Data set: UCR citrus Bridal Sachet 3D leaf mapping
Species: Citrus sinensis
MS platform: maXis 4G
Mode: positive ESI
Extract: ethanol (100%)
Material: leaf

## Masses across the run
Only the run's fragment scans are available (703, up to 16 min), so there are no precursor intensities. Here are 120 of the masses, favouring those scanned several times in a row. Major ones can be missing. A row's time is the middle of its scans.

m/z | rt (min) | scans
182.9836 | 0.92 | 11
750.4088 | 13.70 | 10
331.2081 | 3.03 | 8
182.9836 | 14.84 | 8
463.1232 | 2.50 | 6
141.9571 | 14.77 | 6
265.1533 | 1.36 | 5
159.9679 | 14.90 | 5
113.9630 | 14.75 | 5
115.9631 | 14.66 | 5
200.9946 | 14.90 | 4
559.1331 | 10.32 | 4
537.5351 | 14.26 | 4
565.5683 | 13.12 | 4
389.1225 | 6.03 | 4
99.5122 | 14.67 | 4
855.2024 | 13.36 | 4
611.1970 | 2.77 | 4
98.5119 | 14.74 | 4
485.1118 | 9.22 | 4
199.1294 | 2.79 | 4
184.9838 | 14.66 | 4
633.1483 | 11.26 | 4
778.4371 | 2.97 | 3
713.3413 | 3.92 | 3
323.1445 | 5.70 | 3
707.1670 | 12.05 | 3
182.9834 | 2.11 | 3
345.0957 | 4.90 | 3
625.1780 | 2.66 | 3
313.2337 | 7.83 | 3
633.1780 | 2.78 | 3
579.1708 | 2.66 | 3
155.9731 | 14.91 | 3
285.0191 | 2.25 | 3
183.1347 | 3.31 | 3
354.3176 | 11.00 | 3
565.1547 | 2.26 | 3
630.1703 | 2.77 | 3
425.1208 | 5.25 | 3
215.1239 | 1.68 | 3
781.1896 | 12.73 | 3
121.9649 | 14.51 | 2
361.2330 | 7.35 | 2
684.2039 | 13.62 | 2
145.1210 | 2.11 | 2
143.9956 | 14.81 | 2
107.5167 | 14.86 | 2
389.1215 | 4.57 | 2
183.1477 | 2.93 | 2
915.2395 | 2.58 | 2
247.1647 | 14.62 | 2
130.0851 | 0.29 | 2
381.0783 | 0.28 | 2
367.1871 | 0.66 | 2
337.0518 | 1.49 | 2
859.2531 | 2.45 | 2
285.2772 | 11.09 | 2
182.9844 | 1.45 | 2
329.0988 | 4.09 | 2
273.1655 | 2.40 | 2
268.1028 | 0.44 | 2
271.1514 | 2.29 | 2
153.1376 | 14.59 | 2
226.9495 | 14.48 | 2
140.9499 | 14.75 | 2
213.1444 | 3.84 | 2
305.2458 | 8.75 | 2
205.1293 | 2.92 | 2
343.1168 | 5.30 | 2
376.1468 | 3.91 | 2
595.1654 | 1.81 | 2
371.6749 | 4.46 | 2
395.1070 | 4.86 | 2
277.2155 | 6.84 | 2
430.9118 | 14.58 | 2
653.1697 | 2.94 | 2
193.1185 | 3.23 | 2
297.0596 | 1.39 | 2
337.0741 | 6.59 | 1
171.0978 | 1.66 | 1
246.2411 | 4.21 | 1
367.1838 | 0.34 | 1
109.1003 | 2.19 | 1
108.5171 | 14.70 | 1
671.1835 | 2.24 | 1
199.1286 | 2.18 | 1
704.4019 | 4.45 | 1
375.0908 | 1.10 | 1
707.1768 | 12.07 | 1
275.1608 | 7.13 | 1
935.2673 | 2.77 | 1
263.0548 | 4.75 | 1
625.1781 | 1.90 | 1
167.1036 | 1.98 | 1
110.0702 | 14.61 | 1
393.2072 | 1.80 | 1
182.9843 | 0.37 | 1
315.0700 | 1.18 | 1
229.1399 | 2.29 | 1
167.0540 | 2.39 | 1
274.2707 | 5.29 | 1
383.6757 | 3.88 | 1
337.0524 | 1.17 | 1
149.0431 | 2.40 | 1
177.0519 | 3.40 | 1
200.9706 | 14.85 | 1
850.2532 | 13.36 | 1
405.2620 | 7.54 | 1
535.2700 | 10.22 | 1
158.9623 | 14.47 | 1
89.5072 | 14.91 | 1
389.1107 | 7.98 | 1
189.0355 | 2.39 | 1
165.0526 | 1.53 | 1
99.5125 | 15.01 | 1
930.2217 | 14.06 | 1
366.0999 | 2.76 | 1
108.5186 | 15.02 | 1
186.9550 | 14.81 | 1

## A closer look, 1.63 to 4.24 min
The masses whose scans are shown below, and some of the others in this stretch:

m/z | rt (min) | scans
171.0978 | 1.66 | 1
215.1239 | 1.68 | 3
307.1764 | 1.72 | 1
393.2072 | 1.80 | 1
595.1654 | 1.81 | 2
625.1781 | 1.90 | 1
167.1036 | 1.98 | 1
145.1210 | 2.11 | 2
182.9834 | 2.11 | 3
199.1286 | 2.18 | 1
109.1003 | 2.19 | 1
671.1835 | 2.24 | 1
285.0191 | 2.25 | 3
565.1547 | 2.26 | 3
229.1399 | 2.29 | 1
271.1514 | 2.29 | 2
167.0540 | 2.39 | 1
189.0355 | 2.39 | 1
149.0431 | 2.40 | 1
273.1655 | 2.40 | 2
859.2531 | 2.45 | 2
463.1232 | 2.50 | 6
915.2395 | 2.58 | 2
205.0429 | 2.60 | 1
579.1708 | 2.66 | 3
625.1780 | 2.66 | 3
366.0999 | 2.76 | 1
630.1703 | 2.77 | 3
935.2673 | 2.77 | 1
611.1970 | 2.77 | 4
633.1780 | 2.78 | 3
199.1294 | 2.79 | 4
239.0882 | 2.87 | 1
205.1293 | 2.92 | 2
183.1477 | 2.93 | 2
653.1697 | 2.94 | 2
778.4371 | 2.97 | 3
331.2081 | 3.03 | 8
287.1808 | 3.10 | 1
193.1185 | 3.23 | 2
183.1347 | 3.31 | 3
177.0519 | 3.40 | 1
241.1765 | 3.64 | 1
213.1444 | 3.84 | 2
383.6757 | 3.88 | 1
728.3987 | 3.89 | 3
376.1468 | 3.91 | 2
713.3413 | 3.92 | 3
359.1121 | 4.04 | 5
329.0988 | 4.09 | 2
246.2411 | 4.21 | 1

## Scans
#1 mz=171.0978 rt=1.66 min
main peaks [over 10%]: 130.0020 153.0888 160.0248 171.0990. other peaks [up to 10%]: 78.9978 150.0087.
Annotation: Tentative composition C7H16NaO3+. Another ion of the same compound would help confirm this.

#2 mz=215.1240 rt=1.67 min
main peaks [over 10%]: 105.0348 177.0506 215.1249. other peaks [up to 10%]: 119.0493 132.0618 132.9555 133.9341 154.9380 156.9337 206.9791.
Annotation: Composition C9H20NaO4+; not identified further. Another ion of the same compound would help confirm this.

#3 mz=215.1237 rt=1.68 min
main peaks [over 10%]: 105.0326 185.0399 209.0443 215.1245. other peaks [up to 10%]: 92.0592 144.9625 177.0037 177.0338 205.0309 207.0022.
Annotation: Composition C9H20NaO4+; not identified further. Another ion of the same compound would help confirm this.

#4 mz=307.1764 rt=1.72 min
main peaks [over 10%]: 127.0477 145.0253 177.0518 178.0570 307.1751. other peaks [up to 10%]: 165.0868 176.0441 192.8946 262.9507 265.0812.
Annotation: [M+H]+ of C15H22N4O3; a weak lead is Feruloyl agmatine, COc1cc(C=CC(=O)NCCCCNC(=N)N)ccc1O or something close to it. This scan alone may not settle the call.
Fragment ions: 176.0441 = C8H6N3O2+ | 307.1751 = C15H23N4O3+ (precursor)
Chance of each structure for C15H22N4O3 [M+H]+: Feruloyl agmatine, COc1cc(C=CC(=O)NCCCCNC(=N)N)ccc1O (38%) | COc1cc(C=CC(=O)NC(N)=NCCCCN)ccc1O (4%) | other (58%)

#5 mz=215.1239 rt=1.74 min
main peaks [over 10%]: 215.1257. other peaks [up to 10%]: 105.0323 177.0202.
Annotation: Tentative composition C9H20NaO4+. Another ion of the same compound would help confirm this.

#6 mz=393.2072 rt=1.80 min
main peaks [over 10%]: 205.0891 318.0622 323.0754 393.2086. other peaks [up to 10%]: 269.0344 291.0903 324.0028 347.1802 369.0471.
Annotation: Composition C16H34NaO9+; not identified further. Another ion of the same compound would help confirm this.

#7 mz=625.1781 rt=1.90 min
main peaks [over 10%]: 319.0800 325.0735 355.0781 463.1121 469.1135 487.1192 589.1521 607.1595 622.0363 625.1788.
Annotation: Tentative composition C28H33O16+.
Fragment ions: 319.0800 = C16H15O7+ | 325.0735 = C11H17O11+ | 355.0781 = C19H15O7+ | 469.1135 = C17H25O15+ | 487.1192 = C24H23O11+ | 589.1521 = C28H29O14+ | 607.1595 = C28H31O15+ | 625.1788 = C28H33O16+ (precursor)

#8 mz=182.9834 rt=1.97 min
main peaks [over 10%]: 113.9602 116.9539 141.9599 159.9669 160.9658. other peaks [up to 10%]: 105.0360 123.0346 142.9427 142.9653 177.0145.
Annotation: Reads as inorganic or metal-containing ion. This scan alone may not settle the call.

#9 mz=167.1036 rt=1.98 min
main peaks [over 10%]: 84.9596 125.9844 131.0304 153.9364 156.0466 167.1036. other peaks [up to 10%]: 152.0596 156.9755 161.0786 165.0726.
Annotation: Tentative composition C6H11N6+. This scan alone may not settle the call.

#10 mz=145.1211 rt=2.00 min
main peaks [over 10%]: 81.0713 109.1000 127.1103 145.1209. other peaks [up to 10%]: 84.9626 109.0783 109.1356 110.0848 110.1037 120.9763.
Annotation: Ion C8H17O2+, likely [M+H]+ of C8H16O2; structure open. This scan alone may not settle the call.
Fragment ions: 109.1000 = C8H13+ | 127.1103 = C8H15O+ | 145.1209 = C8H17O2+ (precursor)

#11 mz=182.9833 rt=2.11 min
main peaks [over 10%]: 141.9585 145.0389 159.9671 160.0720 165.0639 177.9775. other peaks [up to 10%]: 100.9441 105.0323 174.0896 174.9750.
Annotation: Reads as inorganic or metal-containing ion. This scan alone may not settle the call.

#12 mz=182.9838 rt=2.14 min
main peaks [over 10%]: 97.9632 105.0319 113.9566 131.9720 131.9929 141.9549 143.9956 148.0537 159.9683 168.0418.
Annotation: Reads as inorganic or metal-containing ion. This scan alone may not settle the call.

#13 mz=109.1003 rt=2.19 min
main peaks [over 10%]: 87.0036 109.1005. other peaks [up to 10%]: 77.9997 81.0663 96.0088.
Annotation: Tentative composition C8H13+. This scan alone may not settle the call.

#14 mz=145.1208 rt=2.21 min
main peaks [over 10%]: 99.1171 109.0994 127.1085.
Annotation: Ion C8H17O2+, likely [M+H]+ of C8H16O2; structure open. This scan alone may not settle the call.
Fragment ions: 99.1171 = C7H15+ | 109.0994 = C8H13+

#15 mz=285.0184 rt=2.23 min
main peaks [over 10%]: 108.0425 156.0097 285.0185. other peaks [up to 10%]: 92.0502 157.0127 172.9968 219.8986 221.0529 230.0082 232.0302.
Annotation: Likely Sulfachloropyridazine, Nc1ccc(S(=O)(=O)Nc2ccc(Cl)nn2)cc1 (C10H9ClN4O2S, [M+H]+). Class: Benzene and substituted derivatives.
Fragment ions: 92.0502 = C6H6N+ (*c1ccc(N)cc1) | 285.0185 = C10H10ClN4O2S+ (precursor)
Chance of each structure for C10H9ClN4O2S [M+H]+: Sulfachloropyridazine, Nc1ccc(S(=O)(=O)Nc2ccc(Cl)nn2)cc1 (89%) | Sulfaclozine, Nc1ccc(S(=O)(=O)Nc2cncc(Cl)n2)cc1 (4%) | other (7%)

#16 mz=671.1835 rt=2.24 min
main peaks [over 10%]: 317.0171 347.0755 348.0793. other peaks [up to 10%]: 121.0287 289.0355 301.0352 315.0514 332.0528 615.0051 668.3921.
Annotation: Ion C29H35O18+, likely [M+H]+ of C29H34O18; structure open. Class: Flavonoids.
Fragment ions: 121.0287 = C7H5O2+ | 289.0355 = C14H9O7+ | 301.0352 = C15H9O7+ | 315.0514 = C16H11O7+ | 347.0755 = C17H15O8+
Chance of each structure for C29H34O18 [M+H]+: COc1cc(-c2oc3cc(O)c(OC)c(O)c3c(=O)c2OC2OC(COC3OC(CO)C(O)C(O)C3O)C(O)C(O)C2O)ccc1O (8%) | Limocitrin 3-O-sophoroside, COc1cc(-c2oc3c(OC)c(O)cc(O)c3c(=O)c2OC2OC(CO)C(O)C(O)C2OC2OC(CO)C(O)C(O)C2O)ccc1O (3%) | COc1cc(-c2oc3c(OC)c(O)cc(O)c3c(=O)c2OC2OC(COC3OC(CO)C(O)C(O)C3O)C(O)C(O)C2O)ccc1O (in silico) (3%) | other (86%)

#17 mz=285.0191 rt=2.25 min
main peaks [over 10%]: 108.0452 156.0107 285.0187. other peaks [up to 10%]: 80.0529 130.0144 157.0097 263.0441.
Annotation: Likely Sulfachloropyridazine, Nc1ccc(S(=O)(=O)Nc2ccc(Cl)nn2)cc1 (C10H9ClN4O2S, [M+H]+).
Fragment ions: 108.0452 = C6H6NO+ | 156.0107 = C6H6NO2S+ (*S(=O)(=O)c1ccc(N)cc1) | 285.0187 = C10H10ClN4O2S+ (precursor)
Chance of each structure for C10H9ClN4O2S [M+H]+: Sulfachloropyridazine, Nc1ccc(S(=O)(=O)Nc2ccc(Cl)nn2)cc1 (89%) | Sulfaclozine, Nc1ccc(S(=O)(=O)Nc2cncc(Cl)n2)cc1 (4%) | other (7%)

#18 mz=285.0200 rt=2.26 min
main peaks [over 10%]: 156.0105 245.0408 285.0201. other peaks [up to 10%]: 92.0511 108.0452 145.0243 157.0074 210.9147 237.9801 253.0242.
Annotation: Tentatively Sulfaclozine, Nc1ccc(S(=O)(=O)Nc2cncc(Cl)n2)cc1 (C10H9ClN4O2S, [M+H]+). Class: Benzene and substituted derivatives.
Fragment ions: 108.0452 = C6H6NO+ | 156.0105 = C6H6NO2S+ | 285.0201 = C10H10ClN4O2S+ (precursor)
Chance of each structure for C10H9ClN4O2S [M+H]+: Sulfaclozine, Nc1ccc(S(=O)(=O)Nc2cncc(Cl)n2)cc1 (58%) | Sulfachloropyridazine, Nc1ccc(S(=O)(=O)Nc2ccc(Cl)nn2)cc1 (35%) | other (7%)

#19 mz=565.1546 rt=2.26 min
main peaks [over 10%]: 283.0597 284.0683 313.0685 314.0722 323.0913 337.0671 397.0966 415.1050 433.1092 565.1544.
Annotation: Ion C26H29O14+, likely [M+H]+ of C26H28O14; structure open.
Fragment ions: 283.0597 = C16H11O5+ | 313.0685 = C17H13O6+ | 323.0913 = C19H15O5+ | 337.0671 = C19H13O6+ | 397.0966 = C14H21O13+ | 415.1050 = C14H23O14+ | 433.1092 = C21H21O10+ | 565.1544 = C26H29O14+ (precursor)
Chance of each structure for C26H28O14 [M+H]+: Isovitexin 2''-O-arabinoside, O=c1cc(-c2ccc(O)cc2)oc2cc(O)c(C3OC(CO)C(O)C(O)C3OC3OCC(O)C(O)C3O)c(O)c12 (10%) | O=c1cc(-c2ccc(O)cc2)oc2c(C3OC(CO)C(O)C(O)C3OC3OCC(O)C(O)C3O)c(O)cc(O)c12 (6%) | O=c1cc(-c2ccc(O)cc2)oc2c(C3OC(CO)C(O)C(O)C3OC3OC(CO)C(O)C3O)c(O)cc(O)c12 (4%) | other (80%)

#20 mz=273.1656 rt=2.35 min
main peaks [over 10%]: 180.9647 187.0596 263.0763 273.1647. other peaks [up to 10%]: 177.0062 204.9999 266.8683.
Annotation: Tentative composition C12H26NaO5+. Another ion of the same compound would help confirm this.

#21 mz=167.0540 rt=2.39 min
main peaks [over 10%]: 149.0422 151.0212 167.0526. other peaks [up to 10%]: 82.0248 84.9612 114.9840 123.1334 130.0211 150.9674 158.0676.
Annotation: Tentative composition C5H11O6+. This scan alone may not settle the call.

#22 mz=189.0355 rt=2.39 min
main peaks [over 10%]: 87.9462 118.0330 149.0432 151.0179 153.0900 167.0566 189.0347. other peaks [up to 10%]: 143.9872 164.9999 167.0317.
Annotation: Reads as siloxane background ion.

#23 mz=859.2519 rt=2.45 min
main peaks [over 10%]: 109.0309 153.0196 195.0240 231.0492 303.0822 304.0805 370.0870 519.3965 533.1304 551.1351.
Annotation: Ion C37H47O23+, likely [M+H]+ of C37H46O23; structure open. This scan alone may not settle the call.
Fragment ions: 231.0492 = C9H11O7+ | 551.1351 = C25H27O14+

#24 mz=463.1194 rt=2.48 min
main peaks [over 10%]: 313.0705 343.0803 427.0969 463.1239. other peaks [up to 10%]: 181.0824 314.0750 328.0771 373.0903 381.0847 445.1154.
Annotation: Composition C22H23O11+; not identified further. This scan alone may not settle the call.
Fragment ions: 313.0705 = C17H13O6+ | 343.0803 = C18H15O7+ | 373.0903 = C19H17O8+ | 427.0969 = C22H19O9+ | 445.1154 = C22H21O10+ | 463.1239 = C22H23O11+ (precursor)

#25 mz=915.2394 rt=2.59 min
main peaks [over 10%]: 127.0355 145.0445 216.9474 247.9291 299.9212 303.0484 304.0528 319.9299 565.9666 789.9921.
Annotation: Tentative composition C39H47O25+.
Fragment ions: 303.0484 = C15H11O7+

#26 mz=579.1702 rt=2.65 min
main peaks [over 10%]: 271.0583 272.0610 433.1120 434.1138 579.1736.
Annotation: [M+H]+ of C27H30O14; a weak lead is Isorhoifolin, CC1OC(OCC2OC(Oc3cc(O)c4c(=O)cc(-c5ccc(O)cc5)oc4c3)C(O)C(O)C2O)C(O)C(O)C1O or something close to it.
Fragment ions: 271.0583 = C15H11O5+ | 433.1120 = C21H21O10+ | 579.1736 = C27H31O14+ (precursor)

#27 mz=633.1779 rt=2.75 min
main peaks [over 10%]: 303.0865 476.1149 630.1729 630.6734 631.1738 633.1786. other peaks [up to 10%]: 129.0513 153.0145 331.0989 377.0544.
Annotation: Likely COc1cc(C2CC(=O)c3c(O)cc(OC4OC(CO)C(O)C(O)C4OC4OC(C)C(O)C(O)C4O)cc3O2)ccc1O or a close isomer (C28H34O15, [M+Na]+).
Fragment ions: 129.0513 = C4H10NaO3+ | 153.0145 = C5H6NaO4+ | 303.0865 = C16H15O6+ | 633.1786 = C28H34NaO15+ (precursor)

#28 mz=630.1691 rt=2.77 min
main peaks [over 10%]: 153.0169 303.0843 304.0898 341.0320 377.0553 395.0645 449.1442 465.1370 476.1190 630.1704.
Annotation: No confident formula. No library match.

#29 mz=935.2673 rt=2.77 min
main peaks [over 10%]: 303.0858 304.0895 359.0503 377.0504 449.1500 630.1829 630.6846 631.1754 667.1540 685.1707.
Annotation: Tentative composition C39H51O26+.
Fragment ions: 303.0858 = C16H15O6+ | 377.0504 = C17H13O10+ | 631.1754 = C23H35O20+ | 685.1707 = C22H37O24+

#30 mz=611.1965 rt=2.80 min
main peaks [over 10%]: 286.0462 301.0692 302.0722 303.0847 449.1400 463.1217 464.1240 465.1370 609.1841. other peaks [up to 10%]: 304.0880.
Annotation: Comes out with scan 27, and together they fit one molecule, C28H34O15, as [M+Na]+ there and [M+H]+ here. From this scan alone: Likely Hesperidin, COc1ccc(C2CC(=O)c3c(O)cc(OC4OC(COC5OC(C)C(O)C(O)C5O)C(O)C(O)C4O)cc3O2)cc1O or a close isomer (C28H34O15, [M+H]+). Class: Flavonoids.
Fragment ions: 301.0692 = C16H13O6+ | 303.0847 = C16H15O6+ | 449.1400 = C22H25O10+ | 463.1217 = C22H23O11+ | 465.1370 = C22H25O11+
Chance of each structure for C28H34O15 [M+H]+: Hesperidin, COc1ccc(C2CC(=O)c3c(O)cc(OC4OC(COC5OC(C)C(O)C(O)C5O)C(O)C(O)C4O)cc3O2)cc1O (35%) | Neohesperidin, COc1ccc(C2CC(=O)c3c(O)cc(OC4OC(CO)C(O)C(O)C4OC4OC(C)C(O)C(O)C4O)cc3O2)cc1O (4%) | Clematin, COc1cc(C2CC(=O)c3c(O)cc(OC4OC(COC5OC(C)C(O)C(O)C5O)C(O)C(O)C4O)cc3O2)ccc1O (4%) | COc1ccc(C=CC(=O)c2c(O)cc(OC3OC(CO)C(O)C(O)C3OC3OC(C)C(O)C(O)C3O)cc2O)cc1O (4%) | other (53%)

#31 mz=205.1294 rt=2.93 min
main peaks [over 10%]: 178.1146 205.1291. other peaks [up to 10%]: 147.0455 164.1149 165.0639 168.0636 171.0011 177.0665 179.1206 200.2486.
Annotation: Composition C10H18N2NaO+; not identified further. This scan alone may not settle the call.

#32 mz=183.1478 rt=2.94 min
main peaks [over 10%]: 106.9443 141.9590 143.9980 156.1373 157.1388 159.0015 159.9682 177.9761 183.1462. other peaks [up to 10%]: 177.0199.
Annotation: Composition C10H19N2O+; not identified further. This scan alone may not settle the call.

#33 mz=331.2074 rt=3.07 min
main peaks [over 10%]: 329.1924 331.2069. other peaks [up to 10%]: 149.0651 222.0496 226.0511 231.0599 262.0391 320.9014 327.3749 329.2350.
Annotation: Tentative composition C15H32NaO6+. Another ion of the same compound would help confirm this.

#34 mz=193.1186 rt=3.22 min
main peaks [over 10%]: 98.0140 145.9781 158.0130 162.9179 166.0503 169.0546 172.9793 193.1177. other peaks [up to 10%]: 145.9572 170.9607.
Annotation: Composition C10H18NaO2+; not identified further. Another ion of the same compound would help confirm this.

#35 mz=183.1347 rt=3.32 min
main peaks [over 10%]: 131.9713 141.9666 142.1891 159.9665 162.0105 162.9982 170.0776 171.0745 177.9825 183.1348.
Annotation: Tentative composition C9H20NaO2+. Another ion of the same compound would help confirm this. Some main peaks are unassigned, so the spectrum may be mixed.

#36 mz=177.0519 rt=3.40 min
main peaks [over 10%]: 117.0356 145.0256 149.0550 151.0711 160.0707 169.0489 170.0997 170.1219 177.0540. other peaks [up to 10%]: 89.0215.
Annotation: Precursor loses CH4O to 145.0256. No confident formula. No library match.

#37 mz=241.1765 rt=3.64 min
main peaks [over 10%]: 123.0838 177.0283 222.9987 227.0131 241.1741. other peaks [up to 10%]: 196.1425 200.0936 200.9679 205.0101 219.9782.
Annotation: Composition C12H26NaO3+; not identified further. Another ion of the same compound would help confirm this.

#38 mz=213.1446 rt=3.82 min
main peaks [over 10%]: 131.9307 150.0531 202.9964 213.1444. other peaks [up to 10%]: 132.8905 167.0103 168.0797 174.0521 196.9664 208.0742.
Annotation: Tentative composition C10H22NaO3+. Another ion of the same compound would help confirm this.

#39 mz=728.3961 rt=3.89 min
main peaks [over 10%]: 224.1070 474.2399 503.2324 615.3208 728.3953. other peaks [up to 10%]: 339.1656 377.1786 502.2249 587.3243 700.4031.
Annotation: Tentative composition C36H54N7O9+. This scan alone may not settle the call.
Fragment ions: 224.1070 = C15H14NO+ | 700.4031 = C35H54N7O8+ | 728.3953 = C36H54N7O9+ (precursor)
Chance of each structure for C36H53N7O9 [M+H]+: CC(C)CC1NC(=O)C(Cc2ccc(O)cc2)NC(=O)CNC(=O)C(CO)NC(=O)C2CCCN2C(=O)C2CCCN2C(=O)C(CC(C)C)NC1=O (15%) | Citrusin III, CC(C)CC1NC(=O)C2CCCN2C(=O)C(CO)NC(=O)CNC(=O)C(Cc2ccc(O)cc2)NC(=O)C2CCCN2C(=O)C(CC(C)C)NC1=O (6%) | other (79%)

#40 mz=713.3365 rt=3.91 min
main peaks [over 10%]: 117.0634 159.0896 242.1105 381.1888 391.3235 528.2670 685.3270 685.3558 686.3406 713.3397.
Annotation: Ion C37H45N8O7+, likely [M+H]+ of C37H44N8O7; structure open. Class: Carboxylic acids and derivatives. This scan alone may not settle the call.
Fragment ions: 159.0896 = C10H11N2+ | 713.3397 = C37H45N8O7+ (precursor)
Chance of each structure for C37H44N8O7 [M+H]+: CC1NC(=O)CNC(=O)CNC(=O)C(Cc2ccccc2)NC(=O)C(Cc2c[nH]c3ccccc23)NC(=O)C2CCCN2C(=O)C2CCCN2C1=O (in silico) (19%) | other (81%)

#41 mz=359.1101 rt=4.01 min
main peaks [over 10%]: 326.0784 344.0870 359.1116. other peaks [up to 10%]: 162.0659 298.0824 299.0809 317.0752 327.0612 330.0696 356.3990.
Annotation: Ion C19H19O7+, likely [M+H]+ of C19H18O7; structure open. Class: Flavonoids.

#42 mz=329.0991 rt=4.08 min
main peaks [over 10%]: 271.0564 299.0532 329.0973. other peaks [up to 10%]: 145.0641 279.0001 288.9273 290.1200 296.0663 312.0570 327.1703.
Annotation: Composition C18H17O6+; not identified further. This scan alone may not settle the call.

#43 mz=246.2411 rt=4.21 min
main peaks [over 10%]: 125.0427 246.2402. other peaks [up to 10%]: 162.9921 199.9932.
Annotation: Tentative composition C14H32NO2+. This scan alone may not settle the call.

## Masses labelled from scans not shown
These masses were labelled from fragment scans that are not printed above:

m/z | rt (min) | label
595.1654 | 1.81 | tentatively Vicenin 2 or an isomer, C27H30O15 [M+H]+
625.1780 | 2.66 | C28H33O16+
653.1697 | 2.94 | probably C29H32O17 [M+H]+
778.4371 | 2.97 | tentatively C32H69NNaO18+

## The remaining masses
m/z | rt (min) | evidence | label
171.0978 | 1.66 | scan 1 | tentatively C7H16NaO3+
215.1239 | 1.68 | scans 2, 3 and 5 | probably C9H20NaO4+
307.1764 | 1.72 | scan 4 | tentatively Feruloyl agmatine or an isomer, C15H22N4O3 [M+H]+
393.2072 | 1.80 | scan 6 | probably C16H34NaO9+
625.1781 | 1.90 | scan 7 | tentatively C28H33O16+
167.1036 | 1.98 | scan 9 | tentatively C6H11N6+
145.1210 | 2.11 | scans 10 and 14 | probably C8H16O2 [M+H]+
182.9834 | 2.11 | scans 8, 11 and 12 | probably an inorganic or metal-containing ion
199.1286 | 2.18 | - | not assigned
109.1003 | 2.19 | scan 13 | tentatively C8H13+
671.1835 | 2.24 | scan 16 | probably C29H34O18 [M+H]+
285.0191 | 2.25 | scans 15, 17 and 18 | likely Sulfachloropyridazine, C10H9ClN4O2S [M+H]+, often an added standard
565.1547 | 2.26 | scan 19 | probably C26H28O14 [M+H]+
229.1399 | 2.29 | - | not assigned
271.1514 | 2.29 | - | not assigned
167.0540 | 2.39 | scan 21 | tentatively C5H11O6+
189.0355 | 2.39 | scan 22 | probably a siloxane background ion
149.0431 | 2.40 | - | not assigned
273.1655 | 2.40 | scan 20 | tentatively C12H26NaO5+
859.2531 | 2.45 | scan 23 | probably C37H46O23 [M+H]+
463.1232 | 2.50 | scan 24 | probably C22H23O11+
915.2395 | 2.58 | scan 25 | tentatively C39H47O25+
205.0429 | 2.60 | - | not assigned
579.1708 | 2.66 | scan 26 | tentatively Isorhoifolin or an isomer, C27H30O14 [M+H]+
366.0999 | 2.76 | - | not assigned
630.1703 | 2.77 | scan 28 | not assigned
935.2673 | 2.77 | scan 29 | tentatively C39H51O26+
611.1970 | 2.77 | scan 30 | likely Hesperidin or an isomer, C28H34O15 [M+H]+
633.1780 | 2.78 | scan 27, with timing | likely COc1cc(C2CC(=O)c3c(O)cc(OC4OC(CO)C(O)C(O)C4OC4OC(C)C(O)C(O)C4O)cc3O2)ccc1O or an isomer, C28H34O15 [M+Na]+, though it may just be [M+Na]+ of the molecule that gives 611.1970 (likely Hesperidin or an isomer)
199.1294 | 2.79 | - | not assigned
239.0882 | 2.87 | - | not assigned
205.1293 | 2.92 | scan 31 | probably C10H18N2NaO+
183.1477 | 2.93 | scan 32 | probably C10H19N2O+
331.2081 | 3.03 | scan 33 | tentatively C15H32NaO6+
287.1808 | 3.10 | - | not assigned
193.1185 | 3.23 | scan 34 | probably C10H18NaO2+
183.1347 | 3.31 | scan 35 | tentatively C9H20NaO2+ (the spectrum may be mixed)
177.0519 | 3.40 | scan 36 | not assigned
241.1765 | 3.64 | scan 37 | probably C12H26NaO3+
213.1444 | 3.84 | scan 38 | tentatively C10H22NaO3+
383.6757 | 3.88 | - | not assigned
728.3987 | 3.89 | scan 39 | tentatively C36H54N7O9+
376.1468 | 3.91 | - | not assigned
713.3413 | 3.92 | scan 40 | probably C37H44N8O7 [M+H]+
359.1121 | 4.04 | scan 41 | probably C19H18O7 [M+H]+
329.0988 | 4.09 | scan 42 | probably C18H17O6+
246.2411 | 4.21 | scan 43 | tentatively C14H32NO2+